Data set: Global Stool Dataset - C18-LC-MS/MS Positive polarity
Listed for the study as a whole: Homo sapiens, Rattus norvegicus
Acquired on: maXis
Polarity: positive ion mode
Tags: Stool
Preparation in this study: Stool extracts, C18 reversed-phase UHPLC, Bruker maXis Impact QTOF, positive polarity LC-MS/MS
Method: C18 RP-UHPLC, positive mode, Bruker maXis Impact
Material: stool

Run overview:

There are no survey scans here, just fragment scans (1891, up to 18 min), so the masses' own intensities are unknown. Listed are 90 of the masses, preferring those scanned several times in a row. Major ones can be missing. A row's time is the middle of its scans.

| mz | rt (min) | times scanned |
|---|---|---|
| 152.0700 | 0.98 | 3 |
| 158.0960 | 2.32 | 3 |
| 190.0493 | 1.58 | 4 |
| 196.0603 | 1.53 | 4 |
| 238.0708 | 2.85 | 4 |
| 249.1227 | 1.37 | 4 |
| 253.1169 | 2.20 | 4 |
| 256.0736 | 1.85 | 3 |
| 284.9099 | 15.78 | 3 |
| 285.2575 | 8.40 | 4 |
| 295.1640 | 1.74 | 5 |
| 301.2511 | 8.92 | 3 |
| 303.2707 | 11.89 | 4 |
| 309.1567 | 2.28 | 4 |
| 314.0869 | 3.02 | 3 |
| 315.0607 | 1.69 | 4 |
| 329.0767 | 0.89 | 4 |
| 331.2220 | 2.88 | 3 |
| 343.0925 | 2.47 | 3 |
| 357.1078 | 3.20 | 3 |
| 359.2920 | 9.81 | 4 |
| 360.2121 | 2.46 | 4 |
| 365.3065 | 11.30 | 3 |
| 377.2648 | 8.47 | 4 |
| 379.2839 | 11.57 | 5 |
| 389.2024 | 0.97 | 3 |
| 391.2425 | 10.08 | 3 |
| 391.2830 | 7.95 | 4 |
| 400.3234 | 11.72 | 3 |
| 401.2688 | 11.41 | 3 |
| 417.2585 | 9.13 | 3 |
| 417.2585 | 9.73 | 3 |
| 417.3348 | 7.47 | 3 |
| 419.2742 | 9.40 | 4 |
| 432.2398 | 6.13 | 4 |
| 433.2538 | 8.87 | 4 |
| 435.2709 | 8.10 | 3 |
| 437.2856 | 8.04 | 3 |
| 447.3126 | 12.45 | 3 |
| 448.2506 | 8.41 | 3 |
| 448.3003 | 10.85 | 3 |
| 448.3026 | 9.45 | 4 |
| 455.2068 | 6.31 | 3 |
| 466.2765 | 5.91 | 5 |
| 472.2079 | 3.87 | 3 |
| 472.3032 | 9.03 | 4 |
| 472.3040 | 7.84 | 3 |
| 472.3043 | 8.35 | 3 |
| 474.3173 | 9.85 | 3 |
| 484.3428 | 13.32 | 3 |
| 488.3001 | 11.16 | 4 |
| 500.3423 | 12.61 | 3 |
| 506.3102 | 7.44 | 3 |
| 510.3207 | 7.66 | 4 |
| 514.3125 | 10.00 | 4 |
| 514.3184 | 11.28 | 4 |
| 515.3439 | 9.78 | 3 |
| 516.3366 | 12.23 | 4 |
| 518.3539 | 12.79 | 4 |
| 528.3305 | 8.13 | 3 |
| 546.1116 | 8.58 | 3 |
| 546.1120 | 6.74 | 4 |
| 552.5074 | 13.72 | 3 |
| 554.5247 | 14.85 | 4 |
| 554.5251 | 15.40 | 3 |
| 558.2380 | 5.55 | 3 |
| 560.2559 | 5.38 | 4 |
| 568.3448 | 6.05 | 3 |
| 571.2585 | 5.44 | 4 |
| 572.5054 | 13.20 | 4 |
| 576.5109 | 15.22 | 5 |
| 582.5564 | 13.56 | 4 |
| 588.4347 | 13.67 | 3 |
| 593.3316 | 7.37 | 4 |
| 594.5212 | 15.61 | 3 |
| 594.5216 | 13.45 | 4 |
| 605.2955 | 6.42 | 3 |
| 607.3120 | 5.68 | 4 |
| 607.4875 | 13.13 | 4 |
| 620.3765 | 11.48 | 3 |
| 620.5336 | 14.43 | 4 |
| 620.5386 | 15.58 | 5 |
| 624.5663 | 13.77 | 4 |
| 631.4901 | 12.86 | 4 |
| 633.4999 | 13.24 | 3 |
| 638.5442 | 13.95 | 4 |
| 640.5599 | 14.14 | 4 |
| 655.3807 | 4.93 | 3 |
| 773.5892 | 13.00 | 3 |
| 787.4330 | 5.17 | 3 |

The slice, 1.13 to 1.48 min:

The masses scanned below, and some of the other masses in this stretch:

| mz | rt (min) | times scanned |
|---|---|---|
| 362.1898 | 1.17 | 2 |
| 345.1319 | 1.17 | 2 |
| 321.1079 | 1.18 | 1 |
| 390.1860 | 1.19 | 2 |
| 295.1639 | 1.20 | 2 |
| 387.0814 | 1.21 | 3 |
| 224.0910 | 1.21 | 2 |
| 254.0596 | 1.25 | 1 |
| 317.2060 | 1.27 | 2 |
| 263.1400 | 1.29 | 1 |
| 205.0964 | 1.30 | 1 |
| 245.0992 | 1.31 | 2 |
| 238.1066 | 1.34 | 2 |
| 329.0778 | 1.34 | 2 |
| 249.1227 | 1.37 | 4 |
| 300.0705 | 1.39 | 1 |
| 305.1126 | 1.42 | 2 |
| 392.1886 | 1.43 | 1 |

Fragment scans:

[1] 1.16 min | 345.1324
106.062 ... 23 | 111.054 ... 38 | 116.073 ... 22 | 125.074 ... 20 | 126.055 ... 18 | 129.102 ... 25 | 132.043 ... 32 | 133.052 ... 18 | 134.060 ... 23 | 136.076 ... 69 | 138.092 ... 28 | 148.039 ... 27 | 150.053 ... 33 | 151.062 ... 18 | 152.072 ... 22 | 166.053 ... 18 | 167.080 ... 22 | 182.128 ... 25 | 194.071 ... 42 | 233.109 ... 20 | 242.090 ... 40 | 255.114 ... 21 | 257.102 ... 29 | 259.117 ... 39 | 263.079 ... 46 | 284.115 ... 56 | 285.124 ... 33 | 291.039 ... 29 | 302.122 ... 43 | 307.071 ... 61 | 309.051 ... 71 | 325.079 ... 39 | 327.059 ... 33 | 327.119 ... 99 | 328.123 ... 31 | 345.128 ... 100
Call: Fragments with one fitting formula: 138.092 C8H12NO+, 136.076 C8H10NO+, 129.102 C6H13N2O+, 126.055 C6H8NO2+, 111.054 C5H7N2O+. Often a marker: 136.076 (tyrosine immonium); isomers are possible. No confident formula. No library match.

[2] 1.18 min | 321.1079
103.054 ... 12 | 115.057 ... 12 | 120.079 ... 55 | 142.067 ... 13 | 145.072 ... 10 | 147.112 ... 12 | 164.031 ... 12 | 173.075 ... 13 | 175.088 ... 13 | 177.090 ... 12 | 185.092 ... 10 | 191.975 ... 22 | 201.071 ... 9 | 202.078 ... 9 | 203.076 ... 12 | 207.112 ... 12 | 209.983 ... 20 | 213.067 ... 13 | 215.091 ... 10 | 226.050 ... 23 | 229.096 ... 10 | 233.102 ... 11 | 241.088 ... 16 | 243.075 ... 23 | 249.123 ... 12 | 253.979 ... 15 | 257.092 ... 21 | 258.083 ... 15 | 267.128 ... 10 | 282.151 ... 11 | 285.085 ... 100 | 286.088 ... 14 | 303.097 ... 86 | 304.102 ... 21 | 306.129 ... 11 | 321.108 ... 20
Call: Tentative composition C15H17N2O6+. This scan alone may not settle the call.
Peaks:
- 321.108: precursor
- 303.097: C15H15N2O5+
- 285.085: C15H13N2O4+
- 258.083: C10H14N2O6+•
- 257.092: C14H13N2O3+
- 249.123: C13H17N2O3+
- 243.075: C13H11N2O3+
- 229.096: C13H13N2O2+
- 226.050: C13H8NO3+
- 207.112: C11H15N2O2+
- 185.092: C8H13N2O3+
- 177.090: C11H13O2+
- 103.054: C8H7+

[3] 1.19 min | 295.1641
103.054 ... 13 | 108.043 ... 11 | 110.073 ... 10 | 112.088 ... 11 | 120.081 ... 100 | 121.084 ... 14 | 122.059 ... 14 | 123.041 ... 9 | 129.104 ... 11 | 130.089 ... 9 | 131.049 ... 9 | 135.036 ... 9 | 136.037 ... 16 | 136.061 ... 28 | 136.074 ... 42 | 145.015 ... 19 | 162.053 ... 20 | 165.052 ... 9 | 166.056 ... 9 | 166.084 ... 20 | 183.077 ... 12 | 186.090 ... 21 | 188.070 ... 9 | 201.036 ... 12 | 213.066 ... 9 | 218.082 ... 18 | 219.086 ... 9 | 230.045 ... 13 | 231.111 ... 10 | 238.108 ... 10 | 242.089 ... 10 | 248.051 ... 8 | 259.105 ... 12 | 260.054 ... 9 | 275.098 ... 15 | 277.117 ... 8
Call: Tentative composition C15H23N2O4+. This scan alone may not settle the call.

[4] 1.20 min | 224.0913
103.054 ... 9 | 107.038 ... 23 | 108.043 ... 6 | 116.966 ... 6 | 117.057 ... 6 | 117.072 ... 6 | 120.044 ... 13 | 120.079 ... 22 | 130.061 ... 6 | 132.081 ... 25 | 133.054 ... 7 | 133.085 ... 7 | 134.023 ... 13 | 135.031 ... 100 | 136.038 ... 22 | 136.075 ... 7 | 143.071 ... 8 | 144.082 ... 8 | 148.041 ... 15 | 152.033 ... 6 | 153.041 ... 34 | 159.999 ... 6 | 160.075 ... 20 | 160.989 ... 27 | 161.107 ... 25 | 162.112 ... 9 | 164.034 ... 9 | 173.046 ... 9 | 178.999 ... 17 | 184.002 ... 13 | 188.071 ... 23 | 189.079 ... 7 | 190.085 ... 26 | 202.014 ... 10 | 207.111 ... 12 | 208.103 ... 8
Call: Ion C11H14NO4+, likely [M+H]+ of C11H13NO4; structure open.
Peaks:
- 188.071: C11H10NO2+
- 164.034: C8H6NO3+
- 160.075: C10H10NO+
- 153.041: C7H7NO3+•
- 152.033: C7H6NO3+
- 143.071: C7H11O3+
- 136.075: C8H10NO+
- 136.038: C7H6NO2+
- 135.031: C7H5NO2+•
- 134.023: C7H4NO2+
- 132.081: C9H10N+
- 120.079: C8H10N+
- 120.044: C7H6NO+
- 103.054: C8H7+

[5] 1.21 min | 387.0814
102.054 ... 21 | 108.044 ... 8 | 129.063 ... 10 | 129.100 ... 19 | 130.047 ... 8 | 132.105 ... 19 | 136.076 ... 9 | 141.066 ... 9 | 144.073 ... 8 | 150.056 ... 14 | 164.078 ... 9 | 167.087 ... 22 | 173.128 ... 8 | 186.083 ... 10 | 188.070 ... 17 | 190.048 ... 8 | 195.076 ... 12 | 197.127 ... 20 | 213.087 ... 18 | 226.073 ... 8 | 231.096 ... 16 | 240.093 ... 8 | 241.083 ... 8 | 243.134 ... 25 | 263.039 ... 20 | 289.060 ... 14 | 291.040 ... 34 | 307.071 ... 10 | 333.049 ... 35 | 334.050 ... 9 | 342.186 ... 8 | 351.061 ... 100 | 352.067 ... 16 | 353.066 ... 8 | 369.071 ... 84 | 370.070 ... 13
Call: Tentative composition C18H15N2O8+. This scan alone may not settle the call.
Peaks:
- 369.071: C18H13N2O7+
- 351.061: C18H11N2O6+
- 307.071: C17H11N2O4+
- 289.060: C17H9N2O3+
- 190.048: C10H8NO3+
- 188.070: C11H10NO2+
- 108.044: C6H6NO+
- 102.054: C4H8NO2+

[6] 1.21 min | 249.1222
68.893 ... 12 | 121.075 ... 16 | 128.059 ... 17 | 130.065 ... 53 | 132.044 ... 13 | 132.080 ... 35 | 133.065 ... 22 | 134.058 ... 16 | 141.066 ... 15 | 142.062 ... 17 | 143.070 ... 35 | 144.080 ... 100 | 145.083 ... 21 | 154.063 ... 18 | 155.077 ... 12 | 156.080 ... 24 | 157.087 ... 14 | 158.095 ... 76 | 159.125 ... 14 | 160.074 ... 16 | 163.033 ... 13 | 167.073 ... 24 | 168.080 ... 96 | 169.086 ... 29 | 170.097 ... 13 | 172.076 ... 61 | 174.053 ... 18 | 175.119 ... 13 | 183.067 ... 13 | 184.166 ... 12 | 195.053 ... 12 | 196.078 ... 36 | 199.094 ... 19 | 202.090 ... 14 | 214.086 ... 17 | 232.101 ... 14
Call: Ion C13H17N2O3+, likely [M+H]+ of C13H16N2O3; structure open.
Peaks:
- 214.086: C13H12NO2+
- 183.067: C12H9NO+•
- 168.080: C12H10N+
- 167.073: C12H9N+•
- 160.074: C10H10NO+
- 158.095: C11H12N+
- 156.080: C11H10N+
- 144.080: C10H10N+
- 143.070: C7H11O3+
- 141.066: C6H9N2O2+
- 133.065: C9H9O+
- 132.080: C9H10N+
- 132.044: C8H6NO+
- 130.065: C9H8N+
- 121.075: C7H9N2+
Ranked candidates for C13H16N2O3 [M+H]+:
- 2-amino-3-[2-(2-hydroxyethyl)-1H-indol-3-yl]propanoic acid, NC(Cc1c(CCO)[nH]c2ccccc12)C(=O)O: 0.25
- NC(CC12COCC1Nc1ccccc12)C(=O)O: 0.06
- NC(CC12CCOC1Nc1ccccc12)C(=O)O: 0.04
- NC(CC12OCCC1Nc1ccccc12)C(=O)O: 0.04
- other: 0.61

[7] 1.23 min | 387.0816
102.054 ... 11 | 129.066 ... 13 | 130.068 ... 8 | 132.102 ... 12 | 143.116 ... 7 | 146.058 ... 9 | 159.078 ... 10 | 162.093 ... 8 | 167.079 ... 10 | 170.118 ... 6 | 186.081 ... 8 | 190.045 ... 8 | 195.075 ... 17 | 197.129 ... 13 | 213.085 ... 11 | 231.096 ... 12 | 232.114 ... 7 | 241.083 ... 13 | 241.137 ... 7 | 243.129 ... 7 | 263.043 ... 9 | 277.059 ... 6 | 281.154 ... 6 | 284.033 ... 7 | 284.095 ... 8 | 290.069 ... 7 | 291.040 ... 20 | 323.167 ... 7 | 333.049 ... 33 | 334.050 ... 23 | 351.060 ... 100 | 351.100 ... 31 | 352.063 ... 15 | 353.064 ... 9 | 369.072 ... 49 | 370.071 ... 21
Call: Ion C18H15N2O8+, likely [M+H]+ of C18H14N2O8; structure open. This scan alone may not settle the call.
Peaks:
- 369.072: C18H13N2O7+
- 351.060: C18H11N2O6+
- 277.059: C16H9N2O3+
- 241.083: C15H13O3+
- 102.054: C4H8NO2+

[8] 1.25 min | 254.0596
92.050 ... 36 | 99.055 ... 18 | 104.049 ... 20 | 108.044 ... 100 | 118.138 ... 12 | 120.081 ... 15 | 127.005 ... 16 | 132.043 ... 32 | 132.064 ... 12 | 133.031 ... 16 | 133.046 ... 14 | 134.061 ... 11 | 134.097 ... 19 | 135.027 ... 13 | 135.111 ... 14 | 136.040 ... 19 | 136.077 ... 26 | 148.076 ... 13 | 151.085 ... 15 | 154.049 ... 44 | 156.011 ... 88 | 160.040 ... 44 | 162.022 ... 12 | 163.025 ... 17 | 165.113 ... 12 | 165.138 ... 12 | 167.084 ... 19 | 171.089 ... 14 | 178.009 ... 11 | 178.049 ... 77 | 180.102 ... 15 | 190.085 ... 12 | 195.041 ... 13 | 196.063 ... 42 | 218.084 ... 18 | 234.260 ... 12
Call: Ion C10H12N3O3S+, likely [M+H]+ of C10H11N3O3S; structure open. Likely class: Benzene and substituted derivatives.
Peaks:
- 178.049: C9H8NO3+
- 178.009: C9H6O2S+•
- 163.025: C8H5NO3+•
- 162.022: C5H8NO3S+
- 156.011: C6H6NO2S+
- 154.049: C7H8NO3+
- 151.085: C8H11N2O+
- 148.076: C9H10NO+
- 133.031: C5H9O2S+
- 120.081: C8H10N+
- 108.044: C6H6NO+
- 104.049: C7H6N+
- 99.055: C4H7N2O+
- 92.050: C6H6N+

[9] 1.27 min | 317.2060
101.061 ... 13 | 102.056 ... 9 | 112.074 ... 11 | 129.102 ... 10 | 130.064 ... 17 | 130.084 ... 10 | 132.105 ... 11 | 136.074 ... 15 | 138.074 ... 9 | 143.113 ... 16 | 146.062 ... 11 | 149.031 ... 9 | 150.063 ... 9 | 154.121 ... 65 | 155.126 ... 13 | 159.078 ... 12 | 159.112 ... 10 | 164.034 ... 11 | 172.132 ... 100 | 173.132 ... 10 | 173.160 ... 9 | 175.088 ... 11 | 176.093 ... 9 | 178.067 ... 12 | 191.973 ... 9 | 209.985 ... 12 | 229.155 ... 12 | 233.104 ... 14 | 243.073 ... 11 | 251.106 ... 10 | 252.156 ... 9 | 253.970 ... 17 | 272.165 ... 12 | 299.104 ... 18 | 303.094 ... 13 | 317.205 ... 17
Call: Tentative composition C15H29N2O5+. Likely class: Carboxylic acids and derivatives.
Peaks:
- 317.205: precursor
- 229.155: C11H21N2O3+
- 173.132: C13H17+
- 172.132: C9H18NO2+
- 164.034: C8H6NO3+
- 159.112: C7H15N2O2+
- 154.121: C9H16NO+
- 138.074: C4H12NO4+
- 130.064: C9H8N+
- 129.102: C6H13N2O+
- 112.074: C6H10NO+

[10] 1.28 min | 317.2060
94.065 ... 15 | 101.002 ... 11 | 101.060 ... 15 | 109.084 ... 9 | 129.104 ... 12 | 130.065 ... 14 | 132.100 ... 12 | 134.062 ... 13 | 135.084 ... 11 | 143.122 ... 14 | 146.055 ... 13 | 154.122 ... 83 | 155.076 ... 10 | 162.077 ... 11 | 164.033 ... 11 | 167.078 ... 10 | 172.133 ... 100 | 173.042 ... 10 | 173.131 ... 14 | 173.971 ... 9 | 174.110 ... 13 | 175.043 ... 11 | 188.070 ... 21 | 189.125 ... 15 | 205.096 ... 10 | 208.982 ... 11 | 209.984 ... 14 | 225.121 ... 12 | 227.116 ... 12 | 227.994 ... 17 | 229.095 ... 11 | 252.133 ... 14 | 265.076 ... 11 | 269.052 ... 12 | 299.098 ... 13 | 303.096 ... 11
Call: Tentative composition C15H29N2O5+. This scan alone may not settle the call.

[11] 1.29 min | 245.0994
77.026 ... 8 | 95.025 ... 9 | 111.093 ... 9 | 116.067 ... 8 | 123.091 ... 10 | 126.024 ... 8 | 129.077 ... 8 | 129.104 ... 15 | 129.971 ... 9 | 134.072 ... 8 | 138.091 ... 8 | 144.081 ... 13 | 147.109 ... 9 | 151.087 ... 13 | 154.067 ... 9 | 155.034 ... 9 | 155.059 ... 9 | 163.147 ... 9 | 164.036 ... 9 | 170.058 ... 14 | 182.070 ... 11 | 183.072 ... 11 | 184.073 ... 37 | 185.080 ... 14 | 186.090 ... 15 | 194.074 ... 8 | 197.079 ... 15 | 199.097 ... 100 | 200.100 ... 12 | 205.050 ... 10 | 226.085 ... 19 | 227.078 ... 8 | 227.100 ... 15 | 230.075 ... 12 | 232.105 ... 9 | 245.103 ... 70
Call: Fragments with one fitting formula: 123.091 C7H11N2+. No confident formula. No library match.

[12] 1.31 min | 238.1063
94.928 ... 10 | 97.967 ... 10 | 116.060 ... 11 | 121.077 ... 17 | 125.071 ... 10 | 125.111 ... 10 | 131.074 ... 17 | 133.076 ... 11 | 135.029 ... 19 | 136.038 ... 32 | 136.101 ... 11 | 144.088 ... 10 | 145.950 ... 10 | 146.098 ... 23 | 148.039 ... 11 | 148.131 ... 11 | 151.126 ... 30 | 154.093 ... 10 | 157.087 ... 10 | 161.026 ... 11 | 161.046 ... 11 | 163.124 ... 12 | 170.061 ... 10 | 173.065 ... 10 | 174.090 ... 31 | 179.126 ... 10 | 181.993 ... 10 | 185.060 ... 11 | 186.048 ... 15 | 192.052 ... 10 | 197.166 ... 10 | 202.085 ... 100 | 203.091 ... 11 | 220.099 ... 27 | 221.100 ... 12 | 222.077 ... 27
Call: Ion C12H16NO4+, likely [M+H]+ of C12H15NO4; structure open.

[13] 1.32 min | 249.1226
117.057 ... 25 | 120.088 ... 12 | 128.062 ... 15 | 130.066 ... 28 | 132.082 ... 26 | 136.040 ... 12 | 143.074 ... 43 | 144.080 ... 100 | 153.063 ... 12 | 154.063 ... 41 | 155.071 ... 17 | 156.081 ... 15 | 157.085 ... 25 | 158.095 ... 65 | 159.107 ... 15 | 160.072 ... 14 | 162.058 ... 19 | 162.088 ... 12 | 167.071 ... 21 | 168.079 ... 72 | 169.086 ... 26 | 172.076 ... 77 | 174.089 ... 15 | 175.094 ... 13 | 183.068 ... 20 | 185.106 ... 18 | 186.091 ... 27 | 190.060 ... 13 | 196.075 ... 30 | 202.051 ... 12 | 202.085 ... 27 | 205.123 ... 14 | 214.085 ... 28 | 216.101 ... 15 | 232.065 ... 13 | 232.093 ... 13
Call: Ion C13H17N2O3+, likely [M+H]+ of C13H16N2O3; structure open.
Peaks:
- 214.085: C13H12NO2+
- 202.085: C12H12NO2+
- 196.075: C13H10NO+
- 190.060: C11H10O3+•
- 186.091: C12H12NO+
- 185.106: C12H13N2+
- 183.068: C12H9NO+•
- 169.086: C9H13O3+
- 168.079: C12H10N+
- 167.071: C12H9N+•
- 158.095: C11H12N+
- 157.085: C8H13O3+
- 156.081: C11H10N+
- 155.071: C11H9N+•
- 144.080: C10H10N+
- 136.040: C7H6NO2+
- 128.062: C10H8+•
- 117.057: C8H7N+•
Ranked candidates for C13H16N2O3 [M+H]+:
- 2-amino-3-[2-(2-hydroxyethyl)-1H-indol-3-yl]propanoic acid, NC(Cc1c(CCO)[nH]c2ccccc12)C(=O)O: 0.26
- NC(CC12COCC1Nc1ccccc12)C(=O)O: 0.06
- NC(CC12CCOC1Nc1ccccc12)C(=O)O: 0.04
- NC(CC12OCCC1Nc1ccccc12)C(=O)O: 0.04
- other: 0.60

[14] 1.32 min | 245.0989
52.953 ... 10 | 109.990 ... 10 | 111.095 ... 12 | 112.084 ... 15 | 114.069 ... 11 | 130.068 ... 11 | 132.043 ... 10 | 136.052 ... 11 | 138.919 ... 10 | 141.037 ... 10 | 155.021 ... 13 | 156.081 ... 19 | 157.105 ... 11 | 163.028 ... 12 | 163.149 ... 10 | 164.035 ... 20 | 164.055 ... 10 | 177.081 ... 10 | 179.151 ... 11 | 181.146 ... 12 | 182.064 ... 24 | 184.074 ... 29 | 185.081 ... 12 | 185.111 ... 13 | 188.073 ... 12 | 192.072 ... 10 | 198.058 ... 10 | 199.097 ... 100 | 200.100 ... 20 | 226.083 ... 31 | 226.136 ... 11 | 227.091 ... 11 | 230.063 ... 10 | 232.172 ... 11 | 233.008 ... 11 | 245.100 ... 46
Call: No confident formula. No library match.

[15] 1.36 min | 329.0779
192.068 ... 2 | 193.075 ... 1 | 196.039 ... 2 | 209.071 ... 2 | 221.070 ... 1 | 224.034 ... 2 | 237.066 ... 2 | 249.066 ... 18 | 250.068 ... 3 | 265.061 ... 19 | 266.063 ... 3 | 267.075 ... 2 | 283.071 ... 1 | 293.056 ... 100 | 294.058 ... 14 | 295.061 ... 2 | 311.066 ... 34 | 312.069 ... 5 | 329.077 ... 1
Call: Ion C16H13N2O6+, likely [M+H]+ of C16H12N2O6; structure open.
Peaks:
- 329.077: precursor
- 311.066: C16H11N2O5+
- 293.056: C16H9N2O4+
- 265.061: C15H9N2O3+
- 249.066: C15H9N2O2+
Ranked candidates for C16H12N2O6 [M+H]+:
- Actinocin, Cc1c2oc3c(C)ccc(C(=O)O)c3nc-2c(C(=O)O)c(N)c1=O: 0.11
- other: 0.89

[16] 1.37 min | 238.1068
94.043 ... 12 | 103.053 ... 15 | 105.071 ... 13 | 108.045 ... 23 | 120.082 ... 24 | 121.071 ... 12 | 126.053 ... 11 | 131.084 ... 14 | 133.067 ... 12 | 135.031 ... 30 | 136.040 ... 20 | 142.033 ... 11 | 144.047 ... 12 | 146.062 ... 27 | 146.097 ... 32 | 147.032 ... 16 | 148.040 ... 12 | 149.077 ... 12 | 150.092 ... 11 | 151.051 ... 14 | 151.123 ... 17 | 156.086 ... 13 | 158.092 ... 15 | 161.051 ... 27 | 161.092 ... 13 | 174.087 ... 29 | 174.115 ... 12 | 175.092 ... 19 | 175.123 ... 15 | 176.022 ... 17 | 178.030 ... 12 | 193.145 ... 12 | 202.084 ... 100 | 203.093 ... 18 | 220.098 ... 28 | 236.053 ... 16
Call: Ion C12H16NO4+, likely [M+H]+ of C12H15NO4; structure open.

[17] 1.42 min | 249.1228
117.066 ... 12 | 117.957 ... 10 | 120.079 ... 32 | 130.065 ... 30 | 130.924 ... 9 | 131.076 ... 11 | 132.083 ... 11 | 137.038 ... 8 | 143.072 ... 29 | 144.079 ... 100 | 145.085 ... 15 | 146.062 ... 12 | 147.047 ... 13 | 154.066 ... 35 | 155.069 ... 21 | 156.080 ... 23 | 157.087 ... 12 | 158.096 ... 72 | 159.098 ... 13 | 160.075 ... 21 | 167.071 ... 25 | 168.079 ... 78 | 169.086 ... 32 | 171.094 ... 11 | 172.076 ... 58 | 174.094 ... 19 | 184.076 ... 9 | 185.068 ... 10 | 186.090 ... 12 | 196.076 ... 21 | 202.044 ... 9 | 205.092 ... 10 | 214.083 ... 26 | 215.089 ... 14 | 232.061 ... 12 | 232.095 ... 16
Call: Ion C13H17N2O3+, likely [M+H]+ of C13H16N2O3; structure open.
Peaks:
- 232.095: C13H14NO3+
- 186.090: C12H12NO+
- 184.076: C12H10NO+
- 169.086: C9H13O3+
- 168.079: C12H10N+
- 160.075: C10H10NO+
- 158.096: C11H12N+
- 157.087: C11H11N+•
- 156.080: C11H10N+
- 155.069: C8H11O3+
- 144.079: C10H10N+
- 143.072: C10H9N+•
- 130.065: C9H8N+
- 117.066: C4H9N2O2+
Ranked candidates for C13H16N2O3 [M+H]+:
- 2-amino-3-[2-(2-hydroxyethyl)-1H-indol-3-yl]propanoic acid, NC(Cc1c(CCO)[nH]c2ccccc12)C(=O)O: 0.26
- NC(CC12COCC1Nc1ccccc12)C(=O)O: 0.06
- NC(CC12CCOC1Nc1ccccc12)C(=O)O: 0.04
- NC(CC12OCCC1Nc1ccccc12)C(=O)O: 0.04
- other: 0.60

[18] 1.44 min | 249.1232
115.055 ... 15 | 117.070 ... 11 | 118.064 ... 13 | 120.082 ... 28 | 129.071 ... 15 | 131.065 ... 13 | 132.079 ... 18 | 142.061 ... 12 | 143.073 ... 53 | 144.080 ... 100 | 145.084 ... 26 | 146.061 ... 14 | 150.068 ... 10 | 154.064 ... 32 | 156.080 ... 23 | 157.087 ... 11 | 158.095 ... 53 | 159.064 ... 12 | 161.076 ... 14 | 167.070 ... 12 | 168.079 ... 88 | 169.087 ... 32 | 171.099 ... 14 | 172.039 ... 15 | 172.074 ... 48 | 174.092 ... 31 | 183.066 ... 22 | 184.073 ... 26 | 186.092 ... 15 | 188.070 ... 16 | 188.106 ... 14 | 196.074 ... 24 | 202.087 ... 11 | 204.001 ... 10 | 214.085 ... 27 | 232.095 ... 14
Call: Ion C13H17N2O3+, likely [M+H]+ of C13H16N2O3; structure open.
Peaks:
- 232.095: C13H14NO3+
- 214.085: C13H12NO2+
- 196.074: C13H10NO+
- 188.106: C12H14NO+
- 188.070: C11H10NO2+
- 186.092: C12H12NO+
- 183.066: C12H9NO+•
- 174.092: C11H12NO+
- 172.074: C11H10NO+
- 172.039: C10H6NO2+
- 169.087: C12H11N+•
- 168.079: C12H10N+
- 167.070: C9H11O3+
- 158.095: C11H12N+
- 157.087: C11H11N+•
- 156.080: C11H10N+
- 154.064: C11H8N+
- 150.068: C9H10O2+•
- 144.080: C10H10N+
- 143.073: C10H9N+•
- 132.079: C9H10N+
- 118.064: C8H8N+
- 117.070: C9H9+
Ranked candidates for C13H16N2O3 [M+H]+:
- 2-amino-3-[2-(2-hydroxyethyl)-1H-indol-3-yl]propanoic acid, NC(Cc1c(CCO)[nH]c2ccccc12)C(=O)O: 0.26
- NC(CC12COCC1Nc1ccccc12)C(=O)O: 0.06
- NC(CC12CCOC1Nc1ccccc12)C(=O)O: 0.04
- NC(CC12OCCC1Nc1ccccc12)C(=O)O: 0.04
- other: 0.60

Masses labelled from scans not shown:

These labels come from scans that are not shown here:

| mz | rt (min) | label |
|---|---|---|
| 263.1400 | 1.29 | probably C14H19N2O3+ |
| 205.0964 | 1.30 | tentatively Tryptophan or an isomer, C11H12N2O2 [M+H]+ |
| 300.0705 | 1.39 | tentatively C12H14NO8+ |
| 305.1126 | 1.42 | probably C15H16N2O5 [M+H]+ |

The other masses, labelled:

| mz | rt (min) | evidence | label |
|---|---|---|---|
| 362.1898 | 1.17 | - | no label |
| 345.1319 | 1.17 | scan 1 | no label |
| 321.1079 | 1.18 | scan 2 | tentatively C15H17N2O6+ |
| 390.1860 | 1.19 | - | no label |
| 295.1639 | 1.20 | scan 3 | tentatively C15H23N2O4+ |
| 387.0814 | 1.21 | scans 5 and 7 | probably C18H14N2O8 [M+H]+ |
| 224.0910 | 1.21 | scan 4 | probably C11H13NO4 [M+H]+ |
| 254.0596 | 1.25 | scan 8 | probably C10H11N3O3S [M+H]+ |
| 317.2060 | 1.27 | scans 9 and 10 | tentatively C15H29N2O5+ |
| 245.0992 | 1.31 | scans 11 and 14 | no label |
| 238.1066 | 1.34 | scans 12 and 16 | probably C12H15NO4 [M+H]+ |
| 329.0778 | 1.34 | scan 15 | probably C16H12N2O6 [M+H]+ |
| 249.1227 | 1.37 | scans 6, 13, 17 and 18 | probably C13H16N2O3 [M+H]+ |
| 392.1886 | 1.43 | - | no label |